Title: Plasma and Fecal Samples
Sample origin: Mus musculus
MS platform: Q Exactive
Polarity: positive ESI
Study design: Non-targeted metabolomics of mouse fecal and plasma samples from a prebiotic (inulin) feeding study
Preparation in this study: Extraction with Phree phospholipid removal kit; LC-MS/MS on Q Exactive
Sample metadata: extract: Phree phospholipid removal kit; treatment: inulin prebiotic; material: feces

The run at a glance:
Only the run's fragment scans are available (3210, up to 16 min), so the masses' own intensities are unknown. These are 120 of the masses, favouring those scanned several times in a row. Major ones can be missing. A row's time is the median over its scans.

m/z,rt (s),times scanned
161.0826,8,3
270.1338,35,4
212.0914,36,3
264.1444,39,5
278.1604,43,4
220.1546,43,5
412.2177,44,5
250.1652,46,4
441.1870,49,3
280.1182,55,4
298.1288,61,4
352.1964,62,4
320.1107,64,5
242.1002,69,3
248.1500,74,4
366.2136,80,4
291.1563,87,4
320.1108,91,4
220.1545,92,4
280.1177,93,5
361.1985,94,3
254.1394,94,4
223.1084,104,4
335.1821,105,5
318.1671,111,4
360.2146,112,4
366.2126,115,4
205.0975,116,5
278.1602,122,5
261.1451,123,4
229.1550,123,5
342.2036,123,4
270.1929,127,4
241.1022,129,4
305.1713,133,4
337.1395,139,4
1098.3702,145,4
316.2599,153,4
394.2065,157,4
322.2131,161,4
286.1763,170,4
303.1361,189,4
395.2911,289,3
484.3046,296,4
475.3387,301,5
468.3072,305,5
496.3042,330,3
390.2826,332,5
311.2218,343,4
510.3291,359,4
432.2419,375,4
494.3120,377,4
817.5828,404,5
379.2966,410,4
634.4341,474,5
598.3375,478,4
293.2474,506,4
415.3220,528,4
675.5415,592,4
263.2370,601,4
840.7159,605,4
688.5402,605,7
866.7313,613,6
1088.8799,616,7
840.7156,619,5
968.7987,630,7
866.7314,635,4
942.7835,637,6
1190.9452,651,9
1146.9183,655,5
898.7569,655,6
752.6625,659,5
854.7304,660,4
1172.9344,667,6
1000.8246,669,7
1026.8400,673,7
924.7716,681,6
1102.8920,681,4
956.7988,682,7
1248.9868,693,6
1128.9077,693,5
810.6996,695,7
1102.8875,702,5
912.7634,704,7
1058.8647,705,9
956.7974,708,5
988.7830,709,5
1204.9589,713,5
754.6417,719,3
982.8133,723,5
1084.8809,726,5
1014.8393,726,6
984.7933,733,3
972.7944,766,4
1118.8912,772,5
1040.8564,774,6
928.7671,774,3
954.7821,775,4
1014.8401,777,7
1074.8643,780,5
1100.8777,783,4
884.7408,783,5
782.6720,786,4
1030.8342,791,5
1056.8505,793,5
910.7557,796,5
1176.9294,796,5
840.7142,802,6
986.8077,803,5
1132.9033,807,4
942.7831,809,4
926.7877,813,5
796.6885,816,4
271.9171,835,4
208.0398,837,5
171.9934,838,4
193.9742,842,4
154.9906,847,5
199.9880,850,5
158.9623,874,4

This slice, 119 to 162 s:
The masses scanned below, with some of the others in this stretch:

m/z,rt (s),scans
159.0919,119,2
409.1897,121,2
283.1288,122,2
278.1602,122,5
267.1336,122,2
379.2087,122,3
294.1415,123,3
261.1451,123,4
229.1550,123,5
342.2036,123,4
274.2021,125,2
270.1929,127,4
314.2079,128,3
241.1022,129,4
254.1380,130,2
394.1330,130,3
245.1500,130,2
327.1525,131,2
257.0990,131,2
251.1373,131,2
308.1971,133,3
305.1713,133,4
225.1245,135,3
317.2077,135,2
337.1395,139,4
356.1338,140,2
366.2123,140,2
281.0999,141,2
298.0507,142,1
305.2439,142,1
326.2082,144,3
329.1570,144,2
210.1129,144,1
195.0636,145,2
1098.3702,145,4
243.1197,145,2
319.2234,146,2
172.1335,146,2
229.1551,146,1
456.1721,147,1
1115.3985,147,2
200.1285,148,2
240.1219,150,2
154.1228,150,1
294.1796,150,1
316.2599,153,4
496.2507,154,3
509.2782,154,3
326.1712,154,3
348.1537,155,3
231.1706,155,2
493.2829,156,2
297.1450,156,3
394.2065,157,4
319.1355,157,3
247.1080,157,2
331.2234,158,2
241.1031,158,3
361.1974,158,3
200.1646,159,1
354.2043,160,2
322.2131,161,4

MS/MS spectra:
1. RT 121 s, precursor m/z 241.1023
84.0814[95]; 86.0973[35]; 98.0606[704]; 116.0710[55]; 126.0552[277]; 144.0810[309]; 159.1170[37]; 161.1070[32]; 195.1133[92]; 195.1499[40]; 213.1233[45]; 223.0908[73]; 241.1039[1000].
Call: Neutral losses: H2O to 223.0908. Small ions: 126.0552 C6H8NO2+, 116.0710 C5H10NO2+, 98.0606 C5H8NO+, 84.0814 C5H10N+.

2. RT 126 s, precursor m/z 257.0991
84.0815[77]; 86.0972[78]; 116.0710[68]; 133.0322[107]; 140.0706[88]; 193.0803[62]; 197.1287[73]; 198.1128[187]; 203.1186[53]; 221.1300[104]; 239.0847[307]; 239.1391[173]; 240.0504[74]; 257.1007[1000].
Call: Unknown.

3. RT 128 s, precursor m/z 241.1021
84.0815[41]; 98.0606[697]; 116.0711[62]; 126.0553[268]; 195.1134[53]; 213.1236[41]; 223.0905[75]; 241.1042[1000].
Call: Small ions: 126.0553 C6H8NO2+, 116.0711 C5H10NO2+, 98.0606 C5H8NO+, 84.0815 C5H10N+.

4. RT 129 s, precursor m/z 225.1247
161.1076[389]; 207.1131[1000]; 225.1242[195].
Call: Tentative composition C11H17N2O3+. A better scan would help confirm this.
Annotated peaks: 161.1076 C10H13N2+ (CH2O2 + H2O lost); 207.1131 C11H15N2O2+ (H2O lost); 225.1242 C11H17N2O3+ (precursor)

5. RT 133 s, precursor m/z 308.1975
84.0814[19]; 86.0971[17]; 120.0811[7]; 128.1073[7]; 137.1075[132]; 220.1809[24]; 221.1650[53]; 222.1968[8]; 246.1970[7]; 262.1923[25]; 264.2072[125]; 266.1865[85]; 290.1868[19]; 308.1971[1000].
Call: Likely formula C16H25N3O3 ([M+H]+, ion C16H26N3O3+). Class: Carboxylic acids and derivatives. A better scan would help confirm this.
Chance of each structure for C16H25N3O3 [M+H]+: CC(=O)NC(CCCCNCCCc1cccnc1)C(=O)O (in silico): 13%; CC(=O)NC(CCCCN=c1cc(C)n(C)c(C)c1)C(=O)O (in silico): 3%; something else: 84%
Annotated peaks: 84.0814 C5H10N+; 86.0971 C5H12N+; 120.0811 C8H10N+ (C8H16N2O3 lost); 128.1073 C7H14NO+ (C9H12N2O2 lost); 137.1075 C8H13N2+ (C8H13NO3 lost); 220.1809 C13H22N3+ (C3H4O3 lost); 221.1650 C13H21N2O+ (C3H5NO2 lost); 222.1968 C13H24N3+ (C3H2O3 lost); 246.1970 C15H24N3+ (CH2O3 lost); 262.1923 C15H24N3O+ (CH2O2 lost); 264.2072 C15H26N3O+ (CO2 lost); 266.1865 C14H24N3O2+ (C2H2O lost); 290.1868 C16H24N3O2+ (H2O lost); 308.1971 C16H26N3O3+ (precursor)

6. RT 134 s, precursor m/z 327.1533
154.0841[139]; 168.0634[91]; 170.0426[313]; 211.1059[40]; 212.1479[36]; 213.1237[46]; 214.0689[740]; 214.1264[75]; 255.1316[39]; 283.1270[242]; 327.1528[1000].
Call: Likely formula C13H24N2O6 ([M+Na]+, ion C13H24N2NaO6+).
Annotated peaks: 154.0841 C6H13NNaO2+ (C7H11NO4 lost); 168.0634 C6H11NNaO3+ (C7H13NO3 lost); 170.0426 C5H9NNaO4+ (C8H15NO2 lost); 211.1059 C8H16N2NaO3+ (C5H8O3 lost); 213.1237 C10H17N2O3+ (C3H7NaO3 lost); 214.0689 C7H13NNaO5+ (C6H11NO lost); 255.1316 C10H20N2NaO4+ (C3H4O2 lost); 283.1270 C11H20N2NaO5+ (C2H4O lost); 327.1528 C13H24N2NaO6+ (precursor)

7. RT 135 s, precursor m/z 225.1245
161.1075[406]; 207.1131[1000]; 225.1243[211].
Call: Likely formula C11H16N2O3 ([M+H]+, ion C11H17N2O3+). A better scan would help confirm this.
Annotated peaks: 161.1075 C10H13N2+ (CH2O2 + H2O lost); 207.1131 C11H15N2O2+ (H2O lost); 225.1243 C11H17N2O3+ (precursor)

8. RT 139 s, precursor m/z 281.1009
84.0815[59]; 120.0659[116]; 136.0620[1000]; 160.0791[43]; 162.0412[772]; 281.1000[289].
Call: Tentatively 3-hydroxy-2-(7H-purin-6-ylcarbamoylamino)butanoic acid, CC(O)C(NC(=O)Nc1ncnc2nc[nH]c12)C(=O)O (C10H12N6O4, [M+H]+).
Chance of each structure for C10H12N6O4 [M+H]+: 3-hydroxy-2-(7H-purin-6-ylcarbamoylamino)butanoic acid, CC(O)C(NC(=O)Nc1ncnc2nc[nH]c12)C(=O)O: 65%; something else: 35%
Annotated peaks: 84.0815 C5H10N+ (C5H3N5O4 lost); 120.0659 C4H10NO3+ (C6H3N5O lost); 136.0620 C5H6N5+ (C5H7NO4 lost); 162.0412 C6H4N5O+ (C4H9NO3 lost); 281.1000 C10H13N6O4+ (precursor)

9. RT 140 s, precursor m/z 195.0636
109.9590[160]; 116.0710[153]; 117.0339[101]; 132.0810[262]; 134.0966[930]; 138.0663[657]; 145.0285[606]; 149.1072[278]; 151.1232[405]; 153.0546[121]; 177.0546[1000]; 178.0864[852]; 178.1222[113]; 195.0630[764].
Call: Tentative composition C8H12NaO4+. This spectrum alone may not be enough to confirm it.

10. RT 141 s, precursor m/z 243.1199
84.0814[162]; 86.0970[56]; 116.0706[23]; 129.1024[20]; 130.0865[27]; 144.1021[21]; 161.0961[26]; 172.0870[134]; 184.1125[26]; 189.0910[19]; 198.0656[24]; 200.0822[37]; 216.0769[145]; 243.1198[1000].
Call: No annotation.

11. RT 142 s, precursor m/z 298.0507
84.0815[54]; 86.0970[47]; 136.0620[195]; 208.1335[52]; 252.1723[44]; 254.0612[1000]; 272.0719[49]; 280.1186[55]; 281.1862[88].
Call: Neutral losses: CO2 to 254.0612. Small ions: 84.0815 C5H10N+.

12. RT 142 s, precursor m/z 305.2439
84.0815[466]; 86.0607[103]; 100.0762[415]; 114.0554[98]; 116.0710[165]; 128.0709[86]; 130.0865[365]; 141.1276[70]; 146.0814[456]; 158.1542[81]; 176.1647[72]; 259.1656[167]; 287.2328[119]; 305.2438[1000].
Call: The ion is C15H33N2O4+. Class: Carboxylic acids and derivatives.
Chance of each structure for C15H32N2O4 [M+H]+: 2-amino-6-(1,4-dihydroxynonan-3-ylamino)hexanoic acid, CCCCCC(O)C(CCO)NCCCCC(N)C(=O)O: 22%; something else: 78%
Annotated peaks: 84.0815 C5H10N+; 86.0607 C4H8NO+; 100.0762 C5H10NO+; 114.0554 C5H8NO2+; 116.0710 C5H10NO2+ (C10H23NO2 lost); 128.0709 C6H10NO2+; 130.0865 C6H12NO2+ (C9H21NO2 lost); 141.1276 C9H17O+ (C6H16N2O3 lost); 146.0814 C6H12NO3+ (C9H21NO lost); 158.1542 C9H20NO+ (C6H13NO3 lost); 176.1647 C9H22NO2+ (C6H11NO2 lost); 287.2328 C15H31N2O3+ (H2O lost); 305.2438 C15H33N2O4+ (precursor)

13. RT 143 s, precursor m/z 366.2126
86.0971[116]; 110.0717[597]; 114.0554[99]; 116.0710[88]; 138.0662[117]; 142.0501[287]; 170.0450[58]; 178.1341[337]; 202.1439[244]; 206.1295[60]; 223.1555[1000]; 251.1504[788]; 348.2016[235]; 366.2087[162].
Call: Neutral losses: H2O to 348.2016. Small ions: 142.0501 C6H8NO3+, 138.0662 C6H8N3O+, 116.0710 C5H10NO2+, 114.0554 C5H8NO2+, 86.0971 C5H12N+.

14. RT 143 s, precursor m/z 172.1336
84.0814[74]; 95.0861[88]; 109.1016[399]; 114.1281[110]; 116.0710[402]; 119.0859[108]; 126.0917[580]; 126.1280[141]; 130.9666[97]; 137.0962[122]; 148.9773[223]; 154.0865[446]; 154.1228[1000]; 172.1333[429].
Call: Likely formula C9H17NO2 ([M+H]+, ion C9H18NO2+).
Annotated peaks: 84.0814 C5H10N+ (C4H8O2 lost); 95.0861 C7H11+ (C2H7NO2 lost); 109.1016 C8H13+ (CH5NO2 lost); 114.1281 C7H16N+ (C2H2O2 lost); 116.0710 C5H10NO2+ (C4H8 lost); 119.0859 C9H11+ (2 H2O + NH3 lost); 126.0917 C7H12NO+ (C2H6O lost); 126.1280 C8H16N+ (CH2O2 lost); 137.0962 C9H13O+ (H2O + NH3 lost); 154.1228 C9H16NO+ (H2O lost); 172.1333 C9H18NO2+ (precursor)

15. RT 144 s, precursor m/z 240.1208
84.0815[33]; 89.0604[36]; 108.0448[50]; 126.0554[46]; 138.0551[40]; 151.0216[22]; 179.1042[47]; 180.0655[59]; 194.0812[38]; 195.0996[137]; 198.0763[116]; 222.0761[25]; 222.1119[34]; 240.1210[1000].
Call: The ion is C10H19NNaO4+. This ion alone may not settle the call.
Annotated peaks: 84.0815 C5H10N+ (C5H9NaO4 lost); 89.0604 C4H9O2+ (C6H10NNaO2 lost); 108.0448 C6H6NO+; 126.0554 C6H8NO2+; 138.0551 C7H8NO2+; 179.1042 C9H16NaO2+ (CH3NO2 lost); 195.0996 C9H16NaO3+ (CH3NO lost); 240.1210 C10H19NNaO4+ (precursor)

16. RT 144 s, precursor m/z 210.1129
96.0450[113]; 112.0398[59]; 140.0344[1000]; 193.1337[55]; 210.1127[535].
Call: Likely formula C11H15NO3 ([M+H]+, ion C11H16NO3+). Class: Pyridines and derivatives.
Chance of each structure for C11H15NO3 [M+H]+: CC(C)CCOC(=O)c1cccnc1O (in silico): 14%; CCC(C)COC(=O)c1cccnc1O (in silico): 4%; CC(C)C(C)OC(=O)c1cccnc1O (in silico): 3%; something else: 79%
Annotated peaks: 96.0450 C5H6NO+ (C6H10O2 lost); 112.0398 C5H6NO2+ (C6H10O lost); 140.0344 C6H6NO3+ (C5H10 lost); 210.1127 C11H16NO3+ (precursor)

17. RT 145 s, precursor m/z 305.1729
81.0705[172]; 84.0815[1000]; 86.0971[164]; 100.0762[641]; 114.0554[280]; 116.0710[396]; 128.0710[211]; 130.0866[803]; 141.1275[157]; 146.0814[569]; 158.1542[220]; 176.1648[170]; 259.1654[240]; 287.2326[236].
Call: Appears at about the same time as scan 6, and the two masses fit one molecule, C13H24N2O6, as [M+Na]+ there and [M+H]+ here. Going by this scan only: Small ions: 158.1542 C9H20NO+, 146.0814 C6H12NO3+, 141.1275 C9H17O+, 130.0866 C6H12NO2+, 128.0710 C6H10NO2+, 116.0710 C5H10NO2+, 114.0554 C5H8NO2+, 100.0762 C5H10NO+, 86.0971 C5H12N+, 84.0815 C5H10N+, 81.0705 C6H9+. Often a marker: 86.0971 (leucine or isoleucine immonium), 84.0815 (lysine or pipecolate immonium); isomers are possible.

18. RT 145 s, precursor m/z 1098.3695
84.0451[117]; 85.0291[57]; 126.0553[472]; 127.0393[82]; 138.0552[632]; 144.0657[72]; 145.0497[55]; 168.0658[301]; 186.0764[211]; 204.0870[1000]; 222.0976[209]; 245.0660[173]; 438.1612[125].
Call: Small ions: 168.0658 C8H10NO3+, 144.0657 C6H10NO3+, 138.0552 C7H8NO2+, 127.0393 C6H7O3+, 126.0553 C6H8NO2+, 85.0291 C4H5O2+, 84.0451 C4H6NO+.

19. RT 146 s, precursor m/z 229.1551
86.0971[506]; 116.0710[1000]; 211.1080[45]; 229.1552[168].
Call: Tentatively H-Ile-Pro-OH, CCC(C)C(N)C(=O)N1CCCC1C(=O)O or a related isomer (C11H20N2O3, [M+H]+). Class: Carboxylic acids and derivatives.
Chance of each structure for C11H20N2O3 [M+H]+: H-Ile-Pro-OH, CCC(C)C(N)C(=O)N1CCCC1C(=O)O: 18%; Leucylproline, CC(C)CC(N)C(=O)N1CCCC1C(=O)O: 14%; something else: 68%
Annotated peaks: 86.0971 C5H12N+ (C6H9NO3 lost); 116.0710 C5H10NO2+ (C6H11NO lost); 229.1552 C11H21N2O3+ (precursor)

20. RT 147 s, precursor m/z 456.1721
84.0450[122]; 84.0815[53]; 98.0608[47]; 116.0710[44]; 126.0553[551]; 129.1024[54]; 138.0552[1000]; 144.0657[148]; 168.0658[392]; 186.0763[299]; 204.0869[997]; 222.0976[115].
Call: Likely formula C17H29NO13 ([M+H]+, ion C17H30NO13+). Class: Organooxygen compounds.
Annotated peaks: 84.0450 C4H6NO+; 84.0815 C5H10N+; 98.0608 C5H8NO+; 116.0710 C5H10NO2+; 126.0553 C6H8NO2+; 138.0552 C7H8NO2+; 144.0657 C6H10NO3+; 168.0658 C8H10NO3+; 186.0763 C8H12NO4+; 204.0869 C8H14NO5+; 222.0976 C8H16NO6+

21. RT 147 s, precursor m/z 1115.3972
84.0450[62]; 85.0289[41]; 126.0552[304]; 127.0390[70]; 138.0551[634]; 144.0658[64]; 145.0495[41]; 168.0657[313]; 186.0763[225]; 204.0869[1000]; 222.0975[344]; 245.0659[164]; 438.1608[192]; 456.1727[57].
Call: Small ions: 144.0658 C6H10NO3+, 138.0551 C7H8NO2+, 126.0552 C6H8NO2+, 84.0450 C4H6NO+.

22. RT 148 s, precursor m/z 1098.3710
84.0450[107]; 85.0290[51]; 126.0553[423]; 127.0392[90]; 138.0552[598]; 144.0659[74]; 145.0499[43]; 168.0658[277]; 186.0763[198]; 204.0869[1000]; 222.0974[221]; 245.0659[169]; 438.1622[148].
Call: Small ions: 168.0658 C8H10NO3+, 144.0659 C6H10NO3+, 138.0552 C7H8NO2+, 127.0392 C6H7O3+, 126.0553 C6H8NO2+, 85.0290 C4H5O2+, 84.0450 C4H6NO+.

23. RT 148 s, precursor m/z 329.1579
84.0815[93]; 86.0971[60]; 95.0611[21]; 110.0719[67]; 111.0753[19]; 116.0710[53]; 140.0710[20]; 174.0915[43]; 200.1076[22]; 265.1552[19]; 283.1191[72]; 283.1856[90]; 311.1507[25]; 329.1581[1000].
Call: Small ions: 140.0710 C7H10NO2+, 116.0710 C5H10NO2+, 95.0611 C5H7N2+, 86.0971 C5H12N+, 84.0815 C5H10N+. Often a marker: 86.0971 (leucine or isoleucine immonium), 84.0815 (lysine or pipecolate immonium); isomers are possible.

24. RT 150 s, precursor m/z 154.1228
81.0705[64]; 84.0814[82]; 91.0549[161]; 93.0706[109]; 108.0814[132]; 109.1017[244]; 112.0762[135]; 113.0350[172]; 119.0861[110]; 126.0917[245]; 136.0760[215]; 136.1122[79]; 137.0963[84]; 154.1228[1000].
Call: Comes out with scan 14, and together they fit one molecule, C9H17NO2, as [M+H]+ there and [M+H-H2O]+ here. That would make the ion C9H16NO+.
Chance of each structure for C9H17NO2 [M+H-H2O]+: gabapentin, NCC1(CC(=O)O)CCCCC1: 18%; 2-aminonon-5-enoic acid, CCCC=CCCC(N)C(=O)O: 3%; something else: 79%
Annotated peaks: 81.0705 C6H9+ (C3H7NO lost); 84.0814 C5H10N+ (C4H6O lost); 91.0549 C7H7+; 93.0706 C7H9+ (C2H7NO lost); 108.0814 C7H10N+ (C2H6O lost); 109.1017 C8H13+ (CH3NO lost); 112.0762 C6H10NO+ (C3H6 lost); 119.0861 C9H11+ (H2O + NH3 lost); 126.0917 C7H12NO+ (C2H4 lost); 136.1122 C9H14N+ (H2O lost); 137.0963 C9H13O+ (NH3 lost); 154.1228 C9H16NO+ (precursor)

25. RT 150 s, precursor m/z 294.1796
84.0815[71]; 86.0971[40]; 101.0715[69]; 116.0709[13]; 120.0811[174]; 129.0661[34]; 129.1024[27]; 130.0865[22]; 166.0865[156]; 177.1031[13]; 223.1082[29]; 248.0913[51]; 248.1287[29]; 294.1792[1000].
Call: Small ions: 130.0865 C6H12NO2+, 129.1024 C6H13N2O+, 129.0661 C5H9N2O2+, 120.0811 C8H10N+, 116.0709 C5H10NO2+, 101.0715 C4H9N2O+, 86.0971 C5H12N+, 84.0815 C5H10N+. Often a marker: 120.0811 (phenylalanine immonium), 86.0971 (leucine or isoleucine immonium), 84.0815 (lysine or pipecolate immonium); isomers are possible.

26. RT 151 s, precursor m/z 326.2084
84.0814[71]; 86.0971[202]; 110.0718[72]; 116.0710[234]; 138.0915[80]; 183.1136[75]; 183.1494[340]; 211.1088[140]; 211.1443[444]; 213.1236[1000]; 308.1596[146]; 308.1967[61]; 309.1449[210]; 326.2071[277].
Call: Tentatively Ile-Pro-Pro, CCC(C)C(N)C(=O)N1CCCC1C(=O)N1CCCC1C(=O)O or a related isomer (C16H27N3O4, [M+H]+). Class: Polypeptides.
Chance of each structure for C16H27N3O4 [M+H]+: Ile-Pro-Pro, CCC(C)C(N)C(=O)N1CCCC1C(=O)N1CCCC1C(=O)O: 24%; Leu-Pro-Pro, CC(C)CC(N)C(=O)N1CCCC1C(=O)N1CCCC1C(=O)O: 22%; something else: 54%
Annotated peaks: 84.0814 C5H10N+; 86.0971 C5H12N+; 110.0718 C5H8N3+; 116.0710 C5H10NO2+; 138.0915 C8H12NO+ (C8H16N2O3 lost); 183.1136 C9H15N2O2+ (C7H13NO2 lost); 183.1494 C10H19N2O+ (C6H9NO3 lost); 211.1088 C10H15N2O3+ (C6H13NO lost); 211.1443 C11H19N2O2+ (C5H9NO2 lost); 213.1236 C10H17N2O3+ (C6H11NO lost); 308.1967 C16H26N3O3+ (H2O lost); 326.2071 C16H28N3O4+ (precursor)

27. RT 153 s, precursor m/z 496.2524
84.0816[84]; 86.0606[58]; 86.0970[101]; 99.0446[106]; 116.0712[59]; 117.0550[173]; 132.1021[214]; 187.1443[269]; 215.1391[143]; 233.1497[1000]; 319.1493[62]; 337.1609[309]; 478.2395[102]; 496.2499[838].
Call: Formula candidates: C20H38N3O11+ 0.14. Small ions: 132.1021 C6H14NO2+, 117.0550 C5H9O3+, 116.0712 C5H10NO2+, 99.0446 C5H7O2+, 86.0970 C5H12N+, 86.0606 C4H8NO+, 84.0816 C5H10N+.

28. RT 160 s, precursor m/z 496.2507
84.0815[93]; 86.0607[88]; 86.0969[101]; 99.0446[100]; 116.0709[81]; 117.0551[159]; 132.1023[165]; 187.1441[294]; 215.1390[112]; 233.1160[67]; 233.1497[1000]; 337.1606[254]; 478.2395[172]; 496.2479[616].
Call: Formula candidates: C20H38N3O11+ 0.84. The first would be C20H37N3O11 as [M+H]+. Assuming C20H38N3O11+: fragment formulas: 478.2395 C20H36N3O10+, 337.1606 C13H25N2O8+, 233.1497 C10H21N2O4+, 215.1390 C10H19N2O3+, 187.1441 C9H19N2O2+, 132.1023 C6H14NO2+, 117.0551 C5H9O3+, 116.0709 C5H10NO2+, 99.0446 C5H7O2+, 86.0969 C5H12N+, 86.0607 C4H8NO+, 84.0815 C5H10N+. Neutral losses: H2O to 478.2395.

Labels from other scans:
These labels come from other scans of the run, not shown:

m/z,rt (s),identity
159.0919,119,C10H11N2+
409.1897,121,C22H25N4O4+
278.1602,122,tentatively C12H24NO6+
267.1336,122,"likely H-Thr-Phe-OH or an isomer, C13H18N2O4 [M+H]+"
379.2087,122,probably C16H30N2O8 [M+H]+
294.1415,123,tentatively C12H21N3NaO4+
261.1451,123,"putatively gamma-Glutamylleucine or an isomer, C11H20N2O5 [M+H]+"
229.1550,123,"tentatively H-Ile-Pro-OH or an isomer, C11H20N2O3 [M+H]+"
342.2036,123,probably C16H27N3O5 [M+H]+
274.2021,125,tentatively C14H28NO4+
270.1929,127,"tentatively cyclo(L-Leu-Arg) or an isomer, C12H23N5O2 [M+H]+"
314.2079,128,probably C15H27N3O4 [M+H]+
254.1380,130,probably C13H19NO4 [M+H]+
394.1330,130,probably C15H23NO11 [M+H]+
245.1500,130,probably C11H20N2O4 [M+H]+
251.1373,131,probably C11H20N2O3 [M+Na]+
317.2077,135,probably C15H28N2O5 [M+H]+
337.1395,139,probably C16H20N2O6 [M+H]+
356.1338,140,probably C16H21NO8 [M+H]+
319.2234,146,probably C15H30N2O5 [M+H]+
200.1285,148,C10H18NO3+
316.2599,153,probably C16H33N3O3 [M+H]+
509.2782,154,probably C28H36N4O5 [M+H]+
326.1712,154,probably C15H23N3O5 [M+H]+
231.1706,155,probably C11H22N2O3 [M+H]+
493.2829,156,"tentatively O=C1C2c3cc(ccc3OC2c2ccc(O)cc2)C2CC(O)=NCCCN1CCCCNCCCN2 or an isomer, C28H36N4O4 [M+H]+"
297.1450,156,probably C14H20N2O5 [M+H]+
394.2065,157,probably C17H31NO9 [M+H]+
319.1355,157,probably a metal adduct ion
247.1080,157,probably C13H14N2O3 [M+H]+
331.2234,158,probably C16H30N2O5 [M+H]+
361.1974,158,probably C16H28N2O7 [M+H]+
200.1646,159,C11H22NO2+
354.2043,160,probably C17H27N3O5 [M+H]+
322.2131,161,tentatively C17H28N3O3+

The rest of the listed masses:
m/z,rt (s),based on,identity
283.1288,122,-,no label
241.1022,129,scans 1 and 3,no label
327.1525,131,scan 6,probably C13H24N2O6 [M+Na]+
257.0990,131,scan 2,no label
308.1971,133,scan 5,probably C16H25N3O3 [M+H]+
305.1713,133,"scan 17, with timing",probably [M+H]+ of the molecule that gives 327.1525 (C13H24N2O6)
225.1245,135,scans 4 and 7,probably C11H16N2O3 [M+H]+
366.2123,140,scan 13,no label
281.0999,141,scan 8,"tentatively 3-hydroxy-2-(7H-purin-6-ylcarbamoylamino)butanoic acid, C10H12N6O4 [M+H]+"
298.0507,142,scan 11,no label
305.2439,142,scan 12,C15H33N2O4+
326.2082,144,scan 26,"tentatively Ile-Pro-Pro or an isomer, C16H27N3O4 [M+H]+"
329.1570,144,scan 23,no label
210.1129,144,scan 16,probably C11H15NO3 [M+H]+
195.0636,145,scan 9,tentatively C8H12NaO4+
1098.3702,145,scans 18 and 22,no label
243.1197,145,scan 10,no label
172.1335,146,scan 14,probably C9H17NO2 [M+H]+
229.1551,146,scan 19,"tentatively H-Ile-Pro-OH or an isomer, C11H20N2O3 [M+H]+"
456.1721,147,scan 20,probably C17H29NO13 [M+H]+
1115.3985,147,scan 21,no label
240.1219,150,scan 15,probably C10H19NNaO4+
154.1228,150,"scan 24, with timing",probably [M+H-H2O]+ of the molecule that gives 172.1335 (C9H17NO2)
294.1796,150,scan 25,no label
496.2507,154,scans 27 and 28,no label
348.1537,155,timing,probably [M+Na]+ of the molecule that gives 326.1712 (C15H23N3O5)
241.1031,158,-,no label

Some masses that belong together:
- At 131 s, 2 masses probably come from one molecule, C13H24N2O6: 327.1525 [M+Na]+ and 305.1713 [M+H]+.
- At 146 s, 2 masses probably come from one molecule, C9H17NO2: 172.1335 [M+H]+ and 154.1228 [M+H-H2O]+.
- At 154 s, 2 masses probably come from one molecule, C15H23N3O5: 326.1712 [M+H]+ and 348.1537 [M+Na]+.